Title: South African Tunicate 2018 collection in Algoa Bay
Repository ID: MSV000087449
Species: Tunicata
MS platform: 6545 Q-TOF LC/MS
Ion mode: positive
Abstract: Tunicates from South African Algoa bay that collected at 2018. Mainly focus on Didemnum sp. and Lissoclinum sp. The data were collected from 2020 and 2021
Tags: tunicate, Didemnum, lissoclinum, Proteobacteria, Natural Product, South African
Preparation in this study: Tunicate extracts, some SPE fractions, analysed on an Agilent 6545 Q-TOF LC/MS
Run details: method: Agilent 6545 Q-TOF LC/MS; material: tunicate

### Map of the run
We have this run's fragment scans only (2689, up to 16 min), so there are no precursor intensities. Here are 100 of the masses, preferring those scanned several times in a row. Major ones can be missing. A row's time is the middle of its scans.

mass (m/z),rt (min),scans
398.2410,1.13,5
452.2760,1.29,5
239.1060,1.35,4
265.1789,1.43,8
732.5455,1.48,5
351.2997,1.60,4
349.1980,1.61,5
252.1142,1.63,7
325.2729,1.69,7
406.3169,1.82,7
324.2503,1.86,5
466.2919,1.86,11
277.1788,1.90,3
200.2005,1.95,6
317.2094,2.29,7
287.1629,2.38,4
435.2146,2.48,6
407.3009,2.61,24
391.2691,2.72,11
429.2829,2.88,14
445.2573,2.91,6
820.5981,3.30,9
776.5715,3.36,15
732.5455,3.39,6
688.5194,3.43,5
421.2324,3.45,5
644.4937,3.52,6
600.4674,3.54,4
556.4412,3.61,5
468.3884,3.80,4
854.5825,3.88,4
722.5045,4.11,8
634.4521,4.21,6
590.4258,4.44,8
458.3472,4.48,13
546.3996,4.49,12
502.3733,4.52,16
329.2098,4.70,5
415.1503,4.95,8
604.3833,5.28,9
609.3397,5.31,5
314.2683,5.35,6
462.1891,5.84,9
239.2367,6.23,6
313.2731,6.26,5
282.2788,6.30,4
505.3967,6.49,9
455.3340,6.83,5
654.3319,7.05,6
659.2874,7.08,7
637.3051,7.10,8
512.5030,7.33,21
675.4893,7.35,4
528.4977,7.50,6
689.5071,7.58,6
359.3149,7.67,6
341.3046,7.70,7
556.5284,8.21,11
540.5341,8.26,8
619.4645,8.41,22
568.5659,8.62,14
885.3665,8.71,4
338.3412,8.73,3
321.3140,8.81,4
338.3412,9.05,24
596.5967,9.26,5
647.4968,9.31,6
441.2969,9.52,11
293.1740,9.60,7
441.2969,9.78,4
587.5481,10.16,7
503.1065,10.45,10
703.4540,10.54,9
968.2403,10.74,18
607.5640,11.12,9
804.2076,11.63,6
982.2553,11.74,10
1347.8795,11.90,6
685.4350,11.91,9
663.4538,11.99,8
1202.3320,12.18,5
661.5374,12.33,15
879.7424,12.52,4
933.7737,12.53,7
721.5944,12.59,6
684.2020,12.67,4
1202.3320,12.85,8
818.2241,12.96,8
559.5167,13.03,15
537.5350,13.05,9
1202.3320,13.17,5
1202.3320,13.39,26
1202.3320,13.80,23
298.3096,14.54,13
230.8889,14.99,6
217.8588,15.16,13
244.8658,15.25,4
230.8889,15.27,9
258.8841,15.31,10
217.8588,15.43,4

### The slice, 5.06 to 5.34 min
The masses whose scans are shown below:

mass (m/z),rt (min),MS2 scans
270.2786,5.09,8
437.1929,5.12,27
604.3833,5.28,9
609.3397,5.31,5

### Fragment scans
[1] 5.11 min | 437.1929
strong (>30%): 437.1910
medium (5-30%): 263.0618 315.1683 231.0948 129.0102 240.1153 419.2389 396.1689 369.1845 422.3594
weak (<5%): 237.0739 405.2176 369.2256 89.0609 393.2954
Tentative composition C24H30NaO6+. A better scan would help confirm this.

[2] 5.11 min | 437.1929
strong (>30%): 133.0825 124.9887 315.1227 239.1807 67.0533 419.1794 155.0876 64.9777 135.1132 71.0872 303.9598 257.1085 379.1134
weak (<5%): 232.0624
Tentative composition C24H30NaO6+. A better scan would help confirm this.

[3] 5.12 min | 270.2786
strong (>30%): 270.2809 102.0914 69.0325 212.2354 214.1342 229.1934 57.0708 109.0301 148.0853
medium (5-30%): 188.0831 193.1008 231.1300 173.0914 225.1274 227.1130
Small ions: 102.0914 C5H12NO+. Candidate ion formulas, none certain: C17H36NO+, score 0.24. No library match.

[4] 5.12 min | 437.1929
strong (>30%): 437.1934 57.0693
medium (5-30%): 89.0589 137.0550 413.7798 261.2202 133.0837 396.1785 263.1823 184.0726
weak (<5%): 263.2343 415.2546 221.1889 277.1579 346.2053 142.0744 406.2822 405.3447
Tentative composition C24H30NaO6+. A better scan would help confirm this.

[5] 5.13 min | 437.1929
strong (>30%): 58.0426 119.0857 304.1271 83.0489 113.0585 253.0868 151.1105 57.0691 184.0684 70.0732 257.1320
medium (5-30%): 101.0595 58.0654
Tentative composition C24H30NaO6+. A better scan would help confirm this. Confidence 0.69.
Peak assignments:
- 57.0691 C4H9+
- 83.0489 C5H7O+
- 101.0595 C5H9O2+
- 113.0585 C6H9O2+
- 119.0857 C9H11+
- 151.1105 C10H15O+
- 304.1271 C15H21NaO5+•

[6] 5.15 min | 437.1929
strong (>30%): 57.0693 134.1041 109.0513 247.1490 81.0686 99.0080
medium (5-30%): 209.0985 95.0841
Tentative composition C24H30NaO6+. A better scan would help confirm this.

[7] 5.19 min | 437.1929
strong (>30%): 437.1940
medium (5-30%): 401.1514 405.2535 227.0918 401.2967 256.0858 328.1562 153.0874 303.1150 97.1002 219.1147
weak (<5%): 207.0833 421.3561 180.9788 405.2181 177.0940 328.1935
Tentative composition C24H30NaO6+. A better scan would help confirm this.

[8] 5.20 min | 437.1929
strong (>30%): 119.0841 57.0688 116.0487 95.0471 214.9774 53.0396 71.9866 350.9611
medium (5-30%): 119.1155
Tentative composition C24H30NaO6+. A better scan would help confirm this.

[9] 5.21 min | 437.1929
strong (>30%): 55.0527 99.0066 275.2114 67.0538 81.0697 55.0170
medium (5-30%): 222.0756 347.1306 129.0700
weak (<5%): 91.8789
Tentative composition C24H30NaO6+. A better scan would help confirm this. Confidence 0.82.
Peak assignments:
- 55.0170 C3H3O+
- 67.0538 C5H7+
- 81.0697 C6H9+
- 99.0066 C4H3O3+
- 129.0700 C10H9+
Chance of each structure for C24H30O6 [M+Na]+:
- Eplerenone, COC(=O)C1CC2=CC(=O)CCC2(C)C23OC2CC2(C)C(CCC24CCC(=O)O4)C13, p=0.27
- something else, p=0.73

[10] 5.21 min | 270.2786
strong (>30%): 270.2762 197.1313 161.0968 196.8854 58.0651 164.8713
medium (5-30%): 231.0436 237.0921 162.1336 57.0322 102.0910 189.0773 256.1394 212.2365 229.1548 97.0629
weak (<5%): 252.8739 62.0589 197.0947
Small ions: 62.0589 C2H8NO+, 58.0651 C3H8N+. No confident formula. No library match.

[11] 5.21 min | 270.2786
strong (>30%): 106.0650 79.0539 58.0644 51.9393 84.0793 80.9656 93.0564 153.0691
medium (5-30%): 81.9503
The ion is C17H36NO+. A better scan would help confirm this.

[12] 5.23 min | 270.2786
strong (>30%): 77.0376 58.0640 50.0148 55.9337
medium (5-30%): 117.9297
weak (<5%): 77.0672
Tentative composition C17H36NO+. A better scan would help confirm this.

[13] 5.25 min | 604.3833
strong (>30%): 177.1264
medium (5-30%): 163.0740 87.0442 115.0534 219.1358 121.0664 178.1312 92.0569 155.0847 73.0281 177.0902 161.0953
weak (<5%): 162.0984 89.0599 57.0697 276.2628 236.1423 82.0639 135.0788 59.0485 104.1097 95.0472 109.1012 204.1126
Tentatively Cc1cc(CCC(=O)OCCOCCOCCOC(=O)CCc2cc(C)c(O)c(C(C)(C)C)c2)cc(C(C)(C)C)c1O (C34H50O8, [M+NH4]+). Confidence 0.69. Likely class: Benzene and substituted derivatives.
Peak assignments:
- 57.0697 C4H9+
- 73.0281 C3H5O2+
- 87.0442 C4H7O2+
- 115.0534 C9H7+
- 155.0847 C12H11+
- 161.0953 C11H13O+
- 163.0740 C10H11O2+
- 177.0902 C11H13O2+
- 177.1264 C12H17O+
Chance of each structure for C34H50O8 [M+NH4]+:
- Cc1cc(CCC(=O)OCCOCCOCCOC(=O)CCc2cc(C)c(O)c(C(C)(C)C)c2)cc(C(C)(C)C)c1O, p=0.69
- Cc1cc(CCC(=O)OCCOCCOCCOC(=O)CCc2cc(C)c(O)c(C(C)(C)C)c2)cc(CC(C)C)c1O, p=0.03
- something else, p=0.28

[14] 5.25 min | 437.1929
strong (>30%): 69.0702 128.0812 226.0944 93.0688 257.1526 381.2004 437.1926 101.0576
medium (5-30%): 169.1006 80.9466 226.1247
Tentative composition C24H30NaO6+. A better scan would help confirm this. Confidence 0.82.
Peak assignments:
- 69.0702 C5H9+
- 93.0688 C7H9+
- 169.1006 C13H13+
- 226.0944 C13H15NaO2+•
- 257.1526 C17H21O2+ (loss of C7H9NaO4)
- 381.2004 C22H30NaO4+ (loss of C2O2)
- 437.1926 C24H30NaO6+ (precursor)
Chance of each structure for C24H30O6 [M+Na]+:
- Eplerenone, COC(=O)C1CC2=CC(=O)CCC2(C)C23OC2CC2(C)C(CCC24CCC(=O)O4)C13, p=0.27
- something else, p=0.73

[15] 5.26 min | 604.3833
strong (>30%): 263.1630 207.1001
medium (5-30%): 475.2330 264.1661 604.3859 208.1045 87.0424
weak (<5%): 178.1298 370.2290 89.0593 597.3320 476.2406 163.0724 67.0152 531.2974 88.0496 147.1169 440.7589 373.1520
Likely Cc1cc(CCC(=O)OCCOCCOCCOC(=O)CCc2cc(C)c(O)c(C(C)(C)C)c2)cc(C(C)(C)C)c1O (C34H50O8, [M+NH4]+). Confidence 0.72. Likely class: Benzene and substituted derivatives.
Peak assignments:
- 207.1001 C12H15O3+
- 263.1630 C16H23O3+ from *CCOC(=O)CCc1cc(C)c(O)c(C(C)(C)C)c1
- 475.2330 C26H35O8+ (loss of C8H19N)
- 604.3859 C34H54NO8+ (precursor)
Chance of each structure for C34H50O8 [M+NH4]+:
- Cc1cc(CCC(=O)OCCOCCOCCOC(=O)CCc2cc(C)c(O)c(C(C)(C)C)c2)cc(C(C)(C)C)c1O, p=0.72
- Cc1cc(O)c(C(C)(C)C)cc1CCC(=O)OCCOCCOCCOC(=O)CCc1cc(C(C)(C)C)c(O)cc1C, p=0.05
- something else, p=0.23

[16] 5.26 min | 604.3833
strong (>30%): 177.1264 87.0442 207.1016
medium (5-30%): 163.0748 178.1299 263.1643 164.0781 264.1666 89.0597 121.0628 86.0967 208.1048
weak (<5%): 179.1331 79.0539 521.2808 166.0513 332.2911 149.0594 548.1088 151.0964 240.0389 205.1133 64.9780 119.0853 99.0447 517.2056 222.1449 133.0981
Likely Cc1cc(CCC(=O)OCCOCCOCCOC(=O)CCc2cc(C)c(O)c(C(C)(C)C)c2)cc(C(C)(C)C)c1O (C34H50O8, [M+NH4]+). Confidence 0.82. Likely class: Benzene and substituted derivatives.
Peak assignments:
- 79.0539 C6H7+
- 87.0442 C4H7O2+
- 149.0594 C9H9O2+
- 163.0748 C10H11O2+
- 177.1264 C12H17O+ from *Cc1cc(C)c(O)c(C(C)(C)C)c1
- 207.1016 C12H15O3+
- 263.1643 C16H23O3+ from *CCOC(=O)CCc1cc(C)c(O)c(C(C)(C)C)c1
Chance of each structure for C34H50O8 [M+NH4]+:
- Cc1cc(CCC(=O)OCCOCCOCCOC(=O)CCc2cc(C)c(O)c(C(C)(C)C)c2)cc(C(C)(C)C)c1O, p=0.82
- something else, p=0.18

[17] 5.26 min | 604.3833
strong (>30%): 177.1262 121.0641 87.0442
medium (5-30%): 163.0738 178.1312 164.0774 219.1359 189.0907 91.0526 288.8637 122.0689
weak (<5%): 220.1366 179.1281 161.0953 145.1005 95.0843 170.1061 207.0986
Likely Cc1cc(CCC(=O)OCCOCCOCCOC(=O)CCc2cc(C)c(O)c(C(C)(C)C)c2)cc(C(C)(C)C)c1O (C34H50O8, [M+NH4]+). Confidence 0.71. Likely class: Benzene and substituted derivatives.
Peak assignments:
- 87.0442 C4H7O2+
- 121.0641 C8H9O+
- 145.1005 C11H13+
- 161.0953 C11H13O+
- 163.0738 C10H11O2+
- 177.1262 C12H17O+ from *Cc1cc(C)c(O)c(C(C)(C)C)c1
- 189.0907 C12H13O2+
- 219.1359 C14H19O2+ from *C(=O)CCc1cc(C)c(O)c(C(C)(C)C)c1
Chance of each structure for C34H50O8 [M+NH4]+:
- Cc1cc(CCC(=O)OCCOCCOCCOC(=O)CCc2cc(C)c(O)c(C(C)(C)C)c2)cc(C(C)(C)C)c1O, p=0.71
- Cc1cc(CCC(=O)OCCOCCOCCOC(=O)CCc2cc(C)c(O)c(C(C)(C)C)c2)cc(CC(C)C)c1O, p=0.03
- something else, p=0.26

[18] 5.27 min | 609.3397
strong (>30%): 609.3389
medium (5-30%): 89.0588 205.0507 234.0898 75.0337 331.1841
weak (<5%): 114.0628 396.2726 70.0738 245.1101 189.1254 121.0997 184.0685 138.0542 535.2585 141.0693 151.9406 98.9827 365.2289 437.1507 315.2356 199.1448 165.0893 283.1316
Appears at about the same time as scan 15, and the two masses fit one molecule, C34H50O8, as [M+NH4]+ there and [M+Na]+ here. That would make the ion C34H50NaO8+.

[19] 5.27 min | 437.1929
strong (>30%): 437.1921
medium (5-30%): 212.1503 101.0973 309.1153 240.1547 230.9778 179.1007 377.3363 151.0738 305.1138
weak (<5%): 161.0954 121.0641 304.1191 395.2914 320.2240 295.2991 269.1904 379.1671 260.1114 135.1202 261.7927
Tentative composition C24H30NaO6+. A better scan would help confirm this.

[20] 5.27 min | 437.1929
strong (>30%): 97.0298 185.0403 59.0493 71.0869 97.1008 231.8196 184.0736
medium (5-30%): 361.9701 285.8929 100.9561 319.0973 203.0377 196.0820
Small ions: 97.1008 C7H13+, 59.0493 C3H7O+. No confident formula. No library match.

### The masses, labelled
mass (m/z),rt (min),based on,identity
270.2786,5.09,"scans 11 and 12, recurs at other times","probably C17H36NO+ (perhaps background, or a peak's tail)"
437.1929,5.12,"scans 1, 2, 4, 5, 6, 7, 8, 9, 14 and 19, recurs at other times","tentatively C24H30NaO6+ (perhaps background, or a peak's tail)"
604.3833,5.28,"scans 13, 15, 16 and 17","likely Cc1cc(CCC(=O)OCCOCCOCCOC(=O)CCc2cc(C)c(O)c(C(C)(C)C)c2)cc(C(C)(C)C)c1O, C34H50O8 [M+NH4]+, usually a lab contaminant"
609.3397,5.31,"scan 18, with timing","probably [M+Na]+ of the molecule that gives 604.3833 (C34H50O8), usually a lab contaminant"

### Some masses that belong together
- At 5.28 min, 2 masses probably come from one molecule, likely Cc1cc(CCC(=O)OCCOCCOCCOC(=O)CCc2cc(C)c(O)c(C(C)(C)C)c2)cc(C(C)(C)C)c1O (C34H50O8), usually a lab contaminant: 604.3833 [M+NH4]+ and 609.3397 [M+Na]+.